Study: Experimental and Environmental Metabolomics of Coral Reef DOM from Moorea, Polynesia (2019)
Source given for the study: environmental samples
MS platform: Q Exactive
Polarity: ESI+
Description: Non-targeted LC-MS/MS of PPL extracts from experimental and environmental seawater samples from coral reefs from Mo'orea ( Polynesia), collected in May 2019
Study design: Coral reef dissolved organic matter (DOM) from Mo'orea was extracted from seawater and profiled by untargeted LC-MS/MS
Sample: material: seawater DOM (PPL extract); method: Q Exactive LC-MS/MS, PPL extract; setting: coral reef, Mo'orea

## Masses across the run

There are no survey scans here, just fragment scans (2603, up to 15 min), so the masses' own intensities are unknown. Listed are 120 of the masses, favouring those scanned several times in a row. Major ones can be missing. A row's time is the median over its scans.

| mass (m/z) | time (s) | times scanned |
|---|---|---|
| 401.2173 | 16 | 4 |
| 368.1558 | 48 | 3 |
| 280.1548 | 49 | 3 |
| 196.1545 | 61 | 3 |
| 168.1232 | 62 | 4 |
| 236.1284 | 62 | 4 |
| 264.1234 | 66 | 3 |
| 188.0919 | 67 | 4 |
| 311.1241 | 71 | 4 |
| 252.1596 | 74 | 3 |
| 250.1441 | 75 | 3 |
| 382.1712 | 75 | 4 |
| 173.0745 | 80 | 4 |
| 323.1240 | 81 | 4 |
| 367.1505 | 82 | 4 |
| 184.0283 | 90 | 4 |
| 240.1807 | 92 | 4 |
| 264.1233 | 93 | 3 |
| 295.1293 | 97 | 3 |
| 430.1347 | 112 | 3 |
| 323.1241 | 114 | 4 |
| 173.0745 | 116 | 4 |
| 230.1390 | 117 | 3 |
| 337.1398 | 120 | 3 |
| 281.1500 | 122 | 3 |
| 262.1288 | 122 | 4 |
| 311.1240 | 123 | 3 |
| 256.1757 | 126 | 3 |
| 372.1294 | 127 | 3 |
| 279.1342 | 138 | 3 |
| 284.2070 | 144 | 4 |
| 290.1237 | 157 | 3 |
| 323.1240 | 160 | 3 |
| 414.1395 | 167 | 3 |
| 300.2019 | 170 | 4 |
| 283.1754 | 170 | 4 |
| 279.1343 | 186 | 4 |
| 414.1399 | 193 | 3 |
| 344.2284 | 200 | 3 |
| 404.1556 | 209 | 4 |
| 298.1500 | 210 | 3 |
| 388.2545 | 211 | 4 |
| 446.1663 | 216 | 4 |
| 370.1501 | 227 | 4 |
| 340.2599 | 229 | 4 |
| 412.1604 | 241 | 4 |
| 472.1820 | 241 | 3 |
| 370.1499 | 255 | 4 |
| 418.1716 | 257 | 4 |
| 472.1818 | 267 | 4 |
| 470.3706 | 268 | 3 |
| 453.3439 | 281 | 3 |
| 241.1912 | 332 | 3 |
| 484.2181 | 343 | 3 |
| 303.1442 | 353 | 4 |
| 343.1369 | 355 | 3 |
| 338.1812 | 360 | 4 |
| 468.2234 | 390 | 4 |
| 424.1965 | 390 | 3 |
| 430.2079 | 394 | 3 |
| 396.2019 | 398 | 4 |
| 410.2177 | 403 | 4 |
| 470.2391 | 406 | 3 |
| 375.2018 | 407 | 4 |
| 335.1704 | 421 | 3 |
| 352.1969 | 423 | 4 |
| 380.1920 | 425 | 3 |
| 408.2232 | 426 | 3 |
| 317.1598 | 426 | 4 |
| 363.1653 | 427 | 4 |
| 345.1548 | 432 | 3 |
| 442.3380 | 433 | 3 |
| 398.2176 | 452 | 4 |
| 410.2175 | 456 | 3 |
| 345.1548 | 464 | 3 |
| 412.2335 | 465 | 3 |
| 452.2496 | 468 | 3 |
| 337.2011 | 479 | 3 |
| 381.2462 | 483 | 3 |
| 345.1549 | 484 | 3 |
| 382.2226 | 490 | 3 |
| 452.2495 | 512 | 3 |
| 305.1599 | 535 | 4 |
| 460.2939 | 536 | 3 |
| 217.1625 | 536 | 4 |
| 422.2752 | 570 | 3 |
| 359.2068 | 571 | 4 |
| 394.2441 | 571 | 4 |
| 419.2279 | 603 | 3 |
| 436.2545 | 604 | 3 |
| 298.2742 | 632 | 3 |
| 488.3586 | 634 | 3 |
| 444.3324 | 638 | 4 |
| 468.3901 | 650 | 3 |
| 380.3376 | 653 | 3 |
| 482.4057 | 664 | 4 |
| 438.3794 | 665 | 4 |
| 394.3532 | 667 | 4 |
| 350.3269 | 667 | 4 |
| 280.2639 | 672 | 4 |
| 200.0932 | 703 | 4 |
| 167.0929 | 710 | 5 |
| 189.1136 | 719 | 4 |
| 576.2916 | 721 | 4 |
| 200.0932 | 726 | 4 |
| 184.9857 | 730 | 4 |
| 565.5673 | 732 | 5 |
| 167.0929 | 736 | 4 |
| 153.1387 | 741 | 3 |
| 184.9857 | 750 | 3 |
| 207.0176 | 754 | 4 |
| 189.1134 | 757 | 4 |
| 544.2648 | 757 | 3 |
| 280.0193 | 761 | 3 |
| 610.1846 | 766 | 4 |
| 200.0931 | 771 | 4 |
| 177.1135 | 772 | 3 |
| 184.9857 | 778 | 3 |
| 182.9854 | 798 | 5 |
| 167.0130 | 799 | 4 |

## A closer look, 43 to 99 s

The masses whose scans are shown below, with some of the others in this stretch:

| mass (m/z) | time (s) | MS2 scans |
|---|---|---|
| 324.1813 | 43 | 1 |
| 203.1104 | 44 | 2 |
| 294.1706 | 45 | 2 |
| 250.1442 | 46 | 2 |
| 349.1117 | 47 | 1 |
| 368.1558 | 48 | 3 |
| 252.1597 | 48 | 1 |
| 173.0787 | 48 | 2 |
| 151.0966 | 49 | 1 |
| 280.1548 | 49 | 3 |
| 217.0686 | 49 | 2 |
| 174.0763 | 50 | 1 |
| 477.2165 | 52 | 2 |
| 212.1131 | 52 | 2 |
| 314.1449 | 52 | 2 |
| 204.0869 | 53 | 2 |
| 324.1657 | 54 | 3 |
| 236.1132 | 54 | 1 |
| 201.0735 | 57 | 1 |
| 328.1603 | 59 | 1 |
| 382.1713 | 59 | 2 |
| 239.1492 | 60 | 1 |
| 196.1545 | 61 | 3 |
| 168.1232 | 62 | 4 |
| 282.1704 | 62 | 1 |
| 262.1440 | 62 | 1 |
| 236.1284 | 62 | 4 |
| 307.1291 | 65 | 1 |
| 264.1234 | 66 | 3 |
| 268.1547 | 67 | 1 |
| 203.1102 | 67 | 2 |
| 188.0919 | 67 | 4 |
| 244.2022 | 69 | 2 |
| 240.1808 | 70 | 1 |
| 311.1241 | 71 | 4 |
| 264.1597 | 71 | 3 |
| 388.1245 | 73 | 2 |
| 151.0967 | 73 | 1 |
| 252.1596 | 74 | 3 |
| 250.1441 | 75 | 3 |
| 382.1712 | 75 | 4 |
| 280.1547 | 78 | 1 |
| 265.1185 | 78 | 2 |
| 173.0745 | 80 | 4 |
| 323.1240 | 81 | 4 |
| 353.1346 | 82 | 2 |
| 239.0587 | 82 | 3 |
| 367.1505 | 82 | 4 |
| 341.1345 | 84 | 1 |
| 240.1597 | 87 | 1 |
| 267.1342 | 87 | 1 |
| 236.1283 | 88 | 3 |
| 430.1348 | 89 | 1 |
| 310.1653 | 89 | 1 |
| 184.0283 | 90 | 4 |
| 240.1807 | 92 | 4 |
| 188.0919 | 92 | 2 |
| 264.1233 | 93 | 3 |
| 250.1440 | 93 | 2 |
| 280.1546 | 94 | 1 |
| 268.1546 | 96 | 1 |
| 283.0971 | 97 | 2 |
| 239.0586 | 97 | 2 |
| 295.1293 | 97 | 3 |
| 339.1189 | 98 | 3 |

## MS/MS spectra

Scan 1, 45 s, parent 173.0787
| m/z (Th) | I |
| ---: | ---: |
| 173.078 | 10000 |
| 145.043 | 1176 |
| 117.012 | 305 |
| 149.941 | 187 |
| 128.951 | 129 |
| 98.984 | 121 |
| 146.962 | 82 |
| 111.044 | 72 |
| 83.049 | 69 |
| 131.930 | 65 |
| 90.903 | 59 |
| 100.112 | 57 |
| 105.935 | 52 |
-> Reads as inorganic or metal-containing ion. This scan alone may not settle the call. Estimated probability 0.78.

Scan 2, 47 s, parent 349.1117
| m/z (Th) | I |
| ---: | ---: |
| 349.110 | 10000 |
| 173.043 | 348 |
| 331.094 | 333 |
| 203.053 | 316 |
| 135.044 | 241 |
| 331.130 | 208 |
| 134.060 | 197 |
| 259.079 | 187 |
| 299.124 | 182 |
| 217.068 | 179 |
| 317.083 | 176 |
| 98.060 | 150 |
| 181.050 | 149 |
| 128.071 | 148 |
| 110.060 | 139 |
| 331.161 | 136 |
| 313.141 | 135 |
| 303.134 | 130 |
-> Probably not a sample metabolite as such: calcium adduct ion, CaC12H25N2O5S+. Estimated probability 0.51.

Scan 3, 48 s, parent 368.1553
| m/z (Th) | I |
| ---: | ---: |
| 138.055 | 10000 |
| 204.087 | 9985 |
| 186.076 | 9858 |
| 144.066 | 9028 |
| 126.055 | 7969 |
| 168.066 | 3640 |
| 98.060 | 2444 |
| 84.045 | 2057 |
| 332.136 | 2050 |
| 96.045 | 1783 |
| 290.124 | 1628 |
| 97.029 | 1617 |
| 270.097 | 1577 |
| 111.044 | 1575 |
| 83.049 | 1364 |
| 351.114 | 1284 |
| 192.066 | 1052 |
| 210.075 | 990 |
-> [M+H]+ of C14H25NO10; a weak lead is CC(=O)NC1C(OC2OC(C)C(O)C(O)C2O)OC(CO)C(O)C1O or something close to it. Estimated probability 0.50.
Peak formulas, by exact mass:
290.124 C12H20NO7+
270.097 C12H16NO6+
204.087 C8H14NO5+
192.066 C10H10NO3+
186.076 C8H12NO4+
168.066 C8H10NO3+
144.066 C6H10NO3+
138.055 C7H8NO2+
126.055 C6H8NO2+
111.044 C6H7O2+
98.060 C5H8NO+
97.029 C5H5O2+
96.045 C5H6NO+
84.045 C4H6NO+
83.049 C5H7O+

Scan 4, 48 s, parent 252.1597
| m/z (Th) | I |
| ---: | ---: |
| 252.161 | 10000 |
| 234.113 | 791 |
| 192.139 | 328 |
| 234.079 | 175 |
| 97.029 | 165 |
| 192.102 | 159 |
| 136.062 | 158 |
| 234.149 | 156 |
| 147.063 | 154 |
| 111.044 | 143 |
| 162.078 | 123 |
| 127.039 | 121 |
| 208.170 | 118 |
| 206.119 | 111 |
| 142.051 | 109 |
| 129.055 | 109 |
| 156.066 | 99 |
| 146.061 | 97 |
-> Tentative composition C14H22NO3+. This scan alone may not settle the call. Estimated probability 0.71.
Peak formulas, by exact mass:
252.161 precursor
234.149 C14H20NO2+
208.170 C13H22NO+
206.119 C12H16NO2+
192.139 C12H18NO+
192.102 C11H14NO2+
156.066 C7H10NO3+
142.051 C6H8NO3+
129.055 C6H9O3+
127.039 C6H7O3+
111.044 C6H7O2+
97.029 C5H5O2+

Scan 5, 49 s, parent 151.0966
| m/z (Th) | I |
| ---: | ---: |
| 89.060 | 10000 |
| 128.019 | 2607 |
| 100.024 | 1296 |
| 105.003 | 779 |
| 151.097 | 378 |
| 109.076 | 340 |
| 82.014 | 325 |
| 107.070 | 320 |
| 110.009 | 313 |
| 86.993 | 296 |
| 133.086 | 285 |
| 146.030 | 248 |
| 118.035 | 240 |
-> Likely Triethylene glycol, OCCOCCOCCO (C6H14O4, [M+H]+). Estimated probability 0.80. Class: Organooxygen compounds.
Possible structures for C6H14O4 [M+H]+ (probability):
Triethylene glycol, OCCOCCOCCO, p=0.80
none of these, p=0.20
Peak formulas, by exact mass:
151.097 precursor
89.060 C4H9O2+ from *CCOCCO

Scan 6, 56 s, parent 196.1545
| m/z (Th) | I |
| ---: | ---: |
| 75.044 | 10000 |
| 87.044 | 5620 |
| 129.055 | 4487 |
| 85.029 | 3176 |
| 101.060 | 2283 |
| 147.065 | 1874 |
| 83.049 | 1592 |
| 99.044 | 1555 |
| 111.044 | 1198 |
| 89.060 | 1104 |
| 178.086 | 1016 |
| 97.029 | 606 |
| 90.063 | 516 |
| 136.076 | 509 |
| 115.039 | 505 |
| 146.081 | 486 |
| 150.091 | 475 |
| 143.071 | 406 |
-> Likely formula C8H18O4 ([M+NH4]+, ion C8H22NO4+). Estimated probability 0.84.
Peak formulas, by exact mass:
101.060 C5H9O2+
99.044 C5H7O2+
89.060 C4H9O2+
87.044 C4H7O2+
85.029 C4H5O2+
83.049 C5H7O+
75.044 C3H7O2+

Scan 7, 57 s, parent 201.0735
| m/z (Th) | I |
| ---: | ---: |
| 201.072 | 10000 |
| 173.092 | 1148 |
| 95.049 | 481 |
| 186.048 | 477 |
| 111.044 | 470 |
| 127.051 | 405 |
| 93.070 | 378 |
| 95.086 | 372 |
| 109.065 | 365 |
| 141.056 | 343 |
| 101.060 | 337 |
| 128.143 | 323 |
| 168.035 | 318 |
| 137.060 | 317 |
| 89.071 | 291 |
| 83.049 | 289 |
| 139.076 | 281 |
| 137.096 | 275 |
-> Tentative composition C7H14NaO5+. This scan alone may not settle the call.

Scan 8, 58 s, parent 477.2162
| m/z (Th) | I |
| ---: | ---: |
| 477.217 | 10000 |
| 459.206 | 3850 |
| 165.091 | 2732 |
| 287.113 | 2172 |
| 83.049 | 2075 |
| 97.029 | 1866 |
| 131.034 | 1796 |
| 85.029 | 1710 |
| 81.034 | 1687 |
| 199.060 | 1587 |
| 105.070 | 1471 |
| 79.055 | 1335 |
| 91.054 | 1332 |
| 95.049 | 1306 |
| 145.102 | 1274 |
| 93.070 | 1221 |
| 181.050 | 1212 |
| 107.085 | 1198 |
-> Mass differences fit H2O to 459.206. Formula candidates: C22H39O7P2+, score 0.51; C22H37O9S+, score 0.12. Top candidate: [M+H]+ of C22H38O7P2. Assuming C22H39O7P2+: assigned ions: 459.206 C22H37O6P2+, 181.050 C9H9O4+, 165.091 C10H13O2+, 145.102 C11H13+, 131.034 C5H7O4+, 107.085 C8H11+, 105.070 C8H9+, 97.029 C5H5O2+, 95.049 C6H7O+, 93.070 C7H9+, 91.054 C7H7+, 85.029 C4H5O2+, 83.049 C5H7O+, 81.034 C5H5O+, 79.055 C6H7+.

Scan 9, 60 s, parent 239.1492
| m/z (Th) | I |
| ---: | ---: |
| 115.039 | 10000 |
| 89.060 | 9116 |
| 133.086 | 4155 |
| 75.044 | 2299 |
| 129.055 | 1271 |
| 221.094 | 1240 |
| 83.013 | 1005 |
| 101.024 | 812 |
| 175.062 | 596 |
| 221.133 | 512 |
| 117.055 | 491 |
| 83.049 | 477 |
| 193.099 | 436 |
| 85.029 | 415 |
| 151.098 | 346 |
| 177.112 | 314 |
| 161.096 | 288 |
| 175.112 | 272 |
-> Formula candidates: C10H23O6+, score 0.77. Top candidate: [M+H]+ of C10H22O6. Assuming C10H23O6+: fragment formulas: 133.086 C6H13O3+, 129.055 C6H9O3+, 117.055 C5H9O3+, 115.039 C5H7O3+, 101.024 C4H5O3+, 89.060 C4H9O2+, 85.029 C4H5O2+, 83.049 C5H7O+, 83.013 C4H3O2+, 75.044 C3H7O2+.

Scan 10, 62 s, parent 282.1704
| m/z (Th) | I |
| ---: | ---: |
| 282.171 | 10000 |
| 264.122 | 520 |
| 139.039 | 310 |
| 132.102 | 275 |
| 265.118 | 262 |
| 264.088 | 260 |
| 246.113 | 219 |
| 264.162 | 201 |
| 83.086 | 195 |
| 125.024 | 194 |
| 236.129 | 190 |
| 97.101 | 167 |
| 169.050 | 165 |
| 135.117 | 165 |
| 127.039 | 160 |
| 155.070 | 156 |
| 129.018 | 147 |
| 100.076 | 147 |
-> Tentative composition C15H24NO4+. Estimated probability 0.73.
Peak formulas, by exact mass:
282.171 precursor
236.129 C13H18NO3+
169.050 C8H9O4+
155.070 C8H11O3+
139.039 C7H7O3+
135.117 C10H15+
132.102 C6H14NO2+
129.018 C5H5O4+
127.039 C6H7O3+
125.024 C6H5O3+
100.076 C5H10NO+
97.101 C7H13+
83.086 C6H11+

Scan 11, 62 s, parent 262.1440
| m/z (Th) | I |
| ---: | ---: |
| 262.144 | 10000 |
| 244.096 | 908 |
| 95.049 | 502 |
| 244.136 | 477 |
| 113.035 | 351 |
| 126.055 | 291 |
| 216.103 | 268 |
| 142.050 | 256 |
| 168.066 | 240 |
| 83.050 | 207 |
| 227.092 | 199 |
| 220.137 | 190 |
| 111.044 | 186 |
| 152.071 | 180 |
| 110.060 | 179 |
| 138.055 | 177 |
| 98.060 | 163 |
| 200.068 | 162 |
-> Tentative composition C15H20NO3+. Estimated probability 0.76.
Peak formulas, by exact mass:
262.144 precursor
216.103 C13H14NO2+
168.066 C8H10NO3+
152.071 C8H10NO2+
142.050 C6H8NO3+
138.055 C7H8NO2+
126.055 C6H8NO2+
111.044 C6H7O2+
110.060 C6H8NO+
98.060 C5H8NO+
95.049 C6H7O+
83.050 C5H7O+

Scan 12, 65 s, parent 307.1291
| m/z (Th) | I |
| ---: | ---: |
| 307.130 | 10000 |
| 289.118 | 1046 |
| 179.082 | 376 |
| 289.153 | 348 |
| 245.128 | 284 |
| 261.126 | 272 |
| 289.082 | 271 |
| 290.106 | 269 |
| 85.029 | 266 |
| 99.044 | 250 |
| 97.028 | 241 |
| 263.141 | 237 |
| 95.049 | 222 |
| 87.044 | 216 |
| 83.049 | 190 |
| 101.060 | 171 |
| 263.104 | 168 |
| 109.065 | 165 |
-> Tentative composition C15H19N2O5+. May be an in-source fragment. Estimated probability 0.89.
Peak formulas, by exact mass:
307.130 precursor
289.118 C15H17N2O4+
263.104 C13H15N2O4+
245.128 C14H17N2O2+
179.082 C9H11N2O2+
109.065 C7H9O+
101.060 C5H9O2+
99.044 C5H7O2+
97.028 C5H5O2+
95.049 C6H7O+
87.044 C4H7O2+
85.029 C4H5O2+
83.049 C5H7O+

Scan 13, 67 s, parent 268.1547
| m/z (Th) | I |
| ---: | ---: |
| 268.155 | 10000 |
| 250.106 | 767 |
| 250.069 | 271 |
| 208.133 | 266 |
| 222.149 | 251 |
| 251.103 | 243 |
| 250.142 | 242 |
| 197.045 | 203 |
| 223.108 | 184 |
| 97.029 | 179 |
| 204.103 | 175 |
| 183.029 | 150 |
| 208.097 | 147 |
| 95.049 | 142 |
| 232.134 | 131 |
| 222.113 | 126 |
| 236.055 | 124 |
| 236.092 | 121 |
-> Tentative composition C14H22NO4+.

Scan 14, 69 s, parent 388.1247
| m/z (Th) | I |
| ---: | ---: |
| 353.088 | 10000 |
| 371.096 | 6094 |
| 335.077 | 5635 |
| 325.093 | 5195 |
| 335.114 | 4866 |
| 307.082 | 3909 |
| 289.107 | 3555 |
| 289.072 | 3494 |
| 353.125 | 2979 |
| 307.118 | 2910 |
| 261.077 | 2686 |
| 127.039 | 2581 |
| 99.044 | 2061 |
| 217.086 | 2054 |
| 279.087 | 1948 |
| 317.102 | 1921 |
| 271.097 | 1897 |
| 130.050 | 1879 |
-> Likely formula C16H18O10 ([M+NH4]+, ion C16H22NO10+). Estimated probability 0.90.
Peak formulas, by exact mass:
353.088 C16H17O9+
335.077 C16H15O8+
325.093 C15H17O8+
307.082 C15H15O7+
289.072 C15H13O6+
279.087 C14H15O6+
217.086 C13H13O3+
127.039 C6H7O3+
99.044 C5H7O2+

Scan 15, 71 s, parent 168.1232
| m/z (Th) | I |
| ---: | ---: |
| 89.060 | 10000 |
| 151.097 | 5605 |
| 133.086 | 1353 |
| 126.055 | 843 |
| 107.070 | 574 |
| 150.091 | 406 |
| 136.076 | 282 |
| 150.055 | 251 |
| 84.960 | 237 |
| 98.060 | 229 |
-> Likely Triethylene glycol, OCCOCCOCCO (C6H14O4, [M+NH4]+). Estimated probability 0.81. Class: Organooxygen compounds.
Possible structures for C6H14O4 [M+NH4]+ (probability):
Triethylene glycol, OCCOCCOCCO, p=0.81
none of these, p=0.19
Peak formulas, by exact mass:
151.097 C6H15O4+
133.086 C6H13O3+
107.070 C4H11O3+ from *OCCOCCO
89.060 C4H9O2+ from *CCOCCO

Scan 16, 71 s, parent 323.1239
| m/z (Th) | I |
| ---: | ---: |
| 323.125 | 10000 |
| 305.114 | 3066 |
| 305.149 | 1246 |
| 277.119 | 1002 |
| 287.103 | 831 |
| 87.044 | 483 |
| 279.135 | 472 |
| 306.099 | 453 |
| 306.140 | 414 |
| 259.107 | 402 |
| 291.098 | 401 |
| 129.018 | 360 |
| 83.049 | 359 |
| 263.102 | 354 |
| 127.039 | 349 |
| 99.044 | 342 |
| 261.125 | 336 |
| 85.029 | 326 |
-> Composition C15H19N2O6+; not identified further. This scan alone may not settle the call. Estimated probability 0.96.
Peak formulas, by exact mass:
323.125 precursor
306.099 C15H16NO6+
305.114 C15H17N2O5+
291.098 C14H15N2O5+
287.103 C15H15N2O4+
279.135 C14H19N2O4+
277.119 C14H17N2O4+
129.018 C5H5O4+
127.039 C6H7O3+
99.044 C5H7O2+
87.044 C4H7O2+
85.029 C4H5O2+
83.049 C5H7O+

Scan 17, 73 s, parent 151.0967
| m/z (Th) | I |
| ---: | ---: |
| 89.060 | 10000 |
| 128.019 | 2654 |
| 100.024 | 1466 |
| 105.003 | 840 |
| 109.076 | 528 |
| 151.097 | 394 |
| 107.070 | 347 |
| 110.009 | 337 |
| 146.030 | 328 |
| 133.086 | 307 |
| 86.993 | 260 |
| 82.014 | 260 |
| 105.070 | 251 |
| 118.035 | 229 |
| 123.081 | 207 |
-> Likely Triethylene glycol, OCCOCCOCCO (C6H14O4, [M+H]+). Estimated probability 0.80. Class: Organooxygen compounds.
Possible structures for C6H14O4 [M+H]+ (probability):
Triethylene glycol, OCCOCCOCCO, p=0.80
none of these, p=0.20
Peak formulas, by exact mass:
151.097 precursor
89.060 C4H9O2+ from *CCOCCO

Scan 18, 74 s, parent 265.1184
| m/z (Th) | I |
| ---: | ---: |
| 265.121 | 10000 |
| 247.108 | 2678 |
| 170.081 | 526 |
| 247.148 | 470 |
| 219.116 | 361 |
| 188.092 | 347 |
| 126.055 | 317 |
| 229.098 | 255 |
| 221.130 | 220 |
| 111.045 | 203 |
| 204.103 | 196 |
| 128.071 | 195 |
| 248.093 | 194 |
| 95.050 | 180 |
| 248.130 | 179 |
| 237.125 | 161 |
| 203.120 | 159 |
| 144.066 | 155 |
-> Mass differences fit H2O to 247.108. Formula candidates: C13H17N2O4+, score 0.96. Top candidate: [M+H]+ of C13H16N2O4. Assuming C13H17N2O4+: fragment formulas: 248.093 C13H14NO4+, 247.108 C13H15N2O3+, 229.098 C13H13N2O2+, 204.103 C12H14NO2+, 188.092 C8H14NO4+, 170.081 C8H12NO3+, 144.066 C6H10NO3+, 128.071 C6H10NO2+, 126.055 C6H8NO2+, 111.045 C6H7O2+, 95.050 C6H7O+.

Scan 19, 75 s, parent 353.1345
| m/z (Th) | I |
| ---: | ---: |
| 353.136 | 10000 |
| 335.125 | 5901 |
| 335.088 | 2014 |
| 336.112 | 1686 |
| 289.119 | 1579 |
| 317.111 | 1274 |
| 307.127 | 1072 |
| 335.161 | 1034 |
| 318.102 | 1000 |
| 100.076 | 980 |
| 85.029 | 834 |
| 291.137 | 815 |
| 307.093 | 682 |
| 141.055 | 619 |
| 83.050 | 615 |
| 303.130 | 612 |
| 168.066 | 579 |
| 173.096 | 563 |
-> Tentative composition C16H21N2O7+.

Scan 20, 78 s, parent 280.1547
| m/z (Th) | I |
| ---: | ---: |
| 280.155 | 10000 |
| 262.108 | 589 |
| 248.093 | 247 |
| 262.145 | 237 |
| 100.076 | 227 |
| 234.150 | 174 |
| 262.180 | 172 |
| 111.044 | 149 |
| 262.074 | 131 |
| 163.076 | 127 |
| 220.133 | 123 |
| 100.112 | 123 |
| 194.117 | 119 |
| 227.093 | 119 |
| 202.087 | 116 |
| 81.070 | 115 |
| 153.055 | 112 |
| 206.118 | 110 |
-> Tentative composition C15H22NO4+. Estimated probability 0.85.
Peak formulas, by exact mass:
280.155 precursor
234.150 C14H20NO2+
220.133 C13H18NO2+
206.118 C12H16NO2+
202.087 C12H12NO2+
163.076 C10H11O2+
153.055 C8H9O3+
111.044 C6H7O2+
100.112 C6H14N+
100.076 C5H10NO+
81.070 C6H9+

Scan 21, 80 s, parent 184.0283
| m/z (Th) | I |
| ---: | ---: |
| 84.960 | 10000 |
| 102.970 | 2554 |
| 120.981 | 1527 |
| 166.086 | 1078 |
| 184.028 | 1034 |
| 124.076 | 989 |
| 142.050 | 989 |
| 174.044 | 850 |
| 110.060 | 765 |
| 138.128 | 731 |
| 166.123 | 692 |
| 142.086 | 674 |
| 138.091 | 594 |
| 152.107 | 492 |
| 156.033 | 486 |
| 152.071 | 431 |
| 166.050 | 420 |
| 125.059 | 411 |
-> Fragments with one fitting formula: 110.060 C6H8NO+.

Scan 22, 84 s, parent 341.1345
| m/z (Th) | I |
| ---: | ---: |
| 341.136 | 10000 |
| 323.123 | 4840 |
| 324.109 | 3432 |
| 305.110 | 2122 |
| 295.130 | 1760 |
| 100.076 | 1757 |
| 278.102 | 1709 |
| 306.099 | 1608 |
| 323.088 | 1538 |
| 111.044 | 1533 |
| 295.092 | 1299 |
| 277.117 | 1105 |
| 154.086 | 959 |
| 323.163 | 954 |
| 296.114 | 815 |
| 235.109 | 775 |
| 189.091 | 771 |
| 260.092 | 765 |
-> Composition C15H21N2O7+; not identified further. Estimated probability 0.99.
Peak formulas, by exact mass:
341.136 precursor
324.109 C15H18NO7+
296.114 C14H18NO6+
295.130 C14H19N2O5+
278.102 C14H16NO5+
260.092 C14H14NO4+
235.109 C12H15N2O3+
189.091 C12H13O2+
154.086 C8H12NO2+
111.044 C6H7O2+
100.076 C5H10NO+

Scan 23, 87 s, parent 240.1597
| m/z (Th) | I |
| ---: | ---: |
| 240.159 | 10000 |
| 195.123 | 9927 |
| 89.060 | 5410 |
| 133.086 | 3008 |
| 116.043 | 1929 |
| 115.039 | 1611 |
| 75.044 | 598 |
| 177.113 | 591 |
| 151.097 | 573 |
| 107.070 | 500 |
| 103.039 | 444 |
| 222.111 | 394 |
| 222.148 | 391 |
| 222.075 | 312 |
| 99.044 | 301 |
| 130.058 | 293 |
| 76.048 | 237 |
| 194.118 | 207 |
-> Tentative composition C13H22NO3+. This scan alone may not settle the call.

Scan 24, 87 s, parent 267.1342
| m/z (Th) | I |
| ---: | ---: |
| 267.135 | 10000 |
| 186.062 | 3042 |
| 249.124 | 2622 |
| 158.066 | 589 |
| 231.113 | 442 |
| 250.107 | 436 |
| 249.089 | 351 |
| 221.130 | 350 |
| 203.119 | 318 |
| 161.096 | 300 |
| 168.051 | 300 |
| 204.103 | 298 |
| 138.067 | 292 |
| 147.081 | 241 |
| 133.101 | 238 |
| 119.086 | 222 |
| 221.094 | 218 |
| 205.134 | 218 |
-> Composition C13H19N2O4+; not identified further. Estimated probability 0.91.
Peak formulas, by exact mass:
267.135 precursor
250.107 C13H16NO4+
249.124 C13H17N2O3+
231.113 C13H15N2O2+
221.130 C12H17N2O2+
205.134 C12H17N2O+
204.103 C12H14NO2+
203.119 C12H15N2O+
161.096 C11H13O+
147.081 C10H11O+
133.101 C10H13+
119.086 C9H11+

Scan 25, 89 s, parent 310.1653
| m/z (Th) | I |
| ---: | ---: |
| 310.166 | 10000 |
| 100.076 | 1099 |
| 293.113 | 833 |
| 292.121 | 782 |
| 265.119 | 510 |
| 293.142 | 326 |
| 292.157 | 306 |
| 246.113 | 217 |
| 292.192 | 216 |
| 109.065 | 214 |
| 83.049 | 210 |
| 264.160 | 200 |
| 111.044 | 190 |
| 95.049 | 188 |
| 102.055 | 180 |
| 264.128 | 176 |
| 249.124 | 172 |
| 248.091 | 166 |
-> Tentative composition C16H24NO5+. Estimated probability 0.57.
Peak formulas, by exact mass:
310.166 precursor
264.160 C15H22NO3+
246.113 C14H16NO3+
111.044 C6H7O2+
109.065 C7H9O+
102.055 C4H8NO2+
100.076 C5H10NO+
95.049 C6H7O+
83.049 C5H7O+

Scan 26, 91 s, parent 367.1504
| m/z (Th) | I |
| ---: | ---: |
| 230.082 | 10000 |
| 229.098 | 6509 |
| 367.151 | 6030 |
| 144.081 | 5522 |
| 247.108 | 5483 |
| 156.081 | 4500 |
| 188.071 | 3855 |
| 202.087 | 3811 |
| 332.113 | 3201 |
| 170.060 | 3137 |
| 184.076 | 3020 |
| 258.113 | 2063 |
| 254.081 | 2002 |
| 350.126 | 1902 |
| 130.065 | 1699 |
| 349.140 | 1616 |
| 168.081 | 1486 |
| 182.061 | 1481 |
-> Mass differences fit H2O to 349.140, H2O + NH3 to 332.113. Formula candidates: C17H23N2O7+, score 0.93. Top candidate: [M+H]+ of C17H22N2O7. Assuming C17H23N2O7+: fragments: 349.140 C17H21N2O6+, 332.113 C17H18NO6+, 258.113 C15H16NO3+, 254.081 C15H12NO3+, 247.108 C13H15N2O3+, 230.082 C13H12NO3+, 229.098 C13H13N2O2+, 202.087 C12H12NO2+, 188.071 C11H10NO2+, 184.076 C12H10NO+, 182.061 C12H8NO+, 170.060 C11H8NO+, 168.081 C12H10N+, 156.081 C11H10N+, 144.081 C10H10N+, 130.065 C9H8N+.

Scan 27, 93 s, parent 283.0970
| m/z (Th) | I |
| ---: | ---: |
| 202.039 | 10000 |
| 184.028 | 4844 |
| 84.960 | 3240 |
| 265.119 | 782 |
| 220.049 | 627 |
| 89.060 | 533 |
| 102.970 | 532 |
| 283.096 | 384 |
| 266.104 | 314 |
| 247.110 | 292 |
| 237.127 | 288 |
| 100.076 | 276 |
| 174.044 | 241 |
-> Probably not a sample metabolite as such: calcium adduct ion, CaC11H19N2O4+. Estimated probability 0.77.

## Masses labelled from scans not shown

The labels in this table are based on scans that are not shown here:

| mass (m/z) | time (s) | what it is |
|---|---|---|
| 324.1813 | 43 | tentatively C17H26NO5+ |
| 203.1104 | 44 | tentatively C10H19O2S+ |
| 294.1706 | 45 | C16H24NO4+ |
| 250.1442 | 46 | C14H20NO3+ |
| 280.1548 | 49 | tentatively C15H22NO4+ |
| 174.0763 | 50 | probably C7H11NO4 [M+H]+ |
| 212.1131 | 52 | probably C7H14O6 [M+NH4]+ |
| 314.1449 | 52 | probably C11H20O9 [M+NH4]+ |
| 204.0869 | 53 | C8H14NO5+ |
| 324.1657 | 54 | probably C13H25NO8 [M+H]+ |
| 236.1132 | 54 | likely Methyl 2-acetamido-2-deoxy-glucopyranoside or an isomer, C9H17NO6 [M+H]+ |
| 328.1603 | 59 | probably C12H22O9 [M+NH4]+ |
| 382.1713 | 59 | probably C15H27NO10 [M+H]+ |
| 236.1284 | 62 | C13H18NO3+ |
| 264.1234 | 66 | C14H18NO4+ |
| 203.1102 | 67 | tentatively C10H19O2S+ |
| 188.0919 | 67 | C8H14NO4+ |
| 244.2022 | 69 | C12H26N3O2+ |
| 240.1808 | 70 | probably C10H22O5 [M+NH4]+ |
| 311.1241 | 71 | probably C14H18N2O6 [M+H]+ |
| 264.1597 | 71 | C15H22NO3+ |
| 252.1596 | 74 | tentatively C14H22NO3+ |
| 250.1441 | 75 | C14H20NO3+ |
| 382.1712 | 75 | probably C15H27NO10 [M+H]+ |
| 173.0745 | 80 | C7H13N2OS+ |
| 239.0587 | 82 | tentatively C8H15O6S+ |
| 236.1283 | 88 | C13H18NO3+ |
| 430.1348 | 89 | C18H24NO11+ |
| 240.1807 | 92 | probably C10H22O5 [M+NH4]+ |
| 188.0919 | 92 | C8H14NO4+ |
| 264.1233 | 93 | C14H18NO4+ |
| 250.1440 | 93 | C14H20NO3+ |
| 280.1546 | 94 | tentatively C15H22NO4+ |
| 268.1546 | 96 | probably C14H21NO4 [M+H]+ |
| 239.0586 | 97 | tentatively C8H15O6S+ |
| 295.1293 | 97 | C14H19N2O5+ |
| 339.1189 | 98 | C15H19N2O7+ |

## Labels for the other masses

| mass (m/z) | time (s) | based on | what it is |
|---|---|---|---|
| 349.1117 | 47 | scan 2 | probably a calcium adduct ion |
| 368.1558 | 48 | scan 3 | tentatively CC(=O)NC1C(OC2OC(C)C(O)C(O)C2O)OC(CO)C(O)C1O or an isomer, C14H25NO10 [M+H]+ |
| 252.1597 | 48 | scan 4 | tentatively C14H22NO3+ |
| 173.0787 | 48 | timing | probably [M+Na]+ of the molecule that gives 151.0966 (likely Triethylene glycol), usually a lab contaminant |
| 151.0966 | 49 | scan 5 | likely Triethylene glycol, C6H14O4 [M+H]+, usually a lab contaminant |
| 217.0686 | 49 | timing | probably [M+Na]+ of the molecule that gives 212.1131 (C7H14O6) |
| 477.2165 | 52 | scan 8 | unlabelled |
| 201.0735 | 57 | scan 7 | tentatively C7H14NaO5+ |
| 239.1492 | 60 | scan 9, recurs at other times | unlabelled (perhaps background, or a peak's tail) |
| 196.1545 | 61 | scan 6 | probably C8H18O4 [M+NH4]+ |
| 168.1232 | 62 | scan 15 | likely Triethylene glycol, C6H14O4 [M+NH4]+, usually a lab contaminant |
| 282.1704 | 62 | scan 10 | tentatively C15H24NO4+ |
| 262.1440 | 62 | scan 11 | tentatively C15H20NO3+ |
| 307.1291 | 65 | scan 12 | tentatively C15H19N2O5+ |
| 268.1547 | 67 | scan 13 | tentatively C14H22NO4+ |
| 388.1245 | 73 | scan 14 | probably C16H18O10 [M+NH4]+ |
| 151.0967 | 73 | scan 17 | likely Triethylene glycol, C6H14O4 [M+H]+, usually a lab contaminant |
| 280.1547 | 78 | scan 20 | tentatively C15H22NO4+ |
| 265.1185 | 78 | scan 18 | unlabelled |
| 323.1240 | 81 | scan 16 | probably C15H19N2O6+ |
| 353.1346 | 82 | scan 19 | tentatively C16H21N2O7+ |
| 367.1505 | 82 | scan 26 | unlabelled |
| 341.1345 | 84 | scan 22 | C15H21N2O7+ |
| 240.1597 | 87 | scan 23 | tentatively C13H22NO3+ |
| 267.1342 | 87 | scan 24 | C13H19N2O4+ |
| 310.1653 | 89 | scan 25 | tentatively C16H24NO5+ |
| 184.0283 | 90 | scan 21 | unlabelled |
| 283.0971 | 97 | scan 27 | probably a calcium adduct ion |

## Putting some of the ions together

- At 49 s, 2 masses probably come from one molecule, likely Triethylene glycol (C6H14O4), usually a lab contaminant: 151.0966 [M+H]+ and 173.0787 [M+Na]+.
- At 52 s, 2 masses probably come from one molecule, C7H14O6: 212.1131 [M+NH4]+ and 217.0686 [M+Na]+.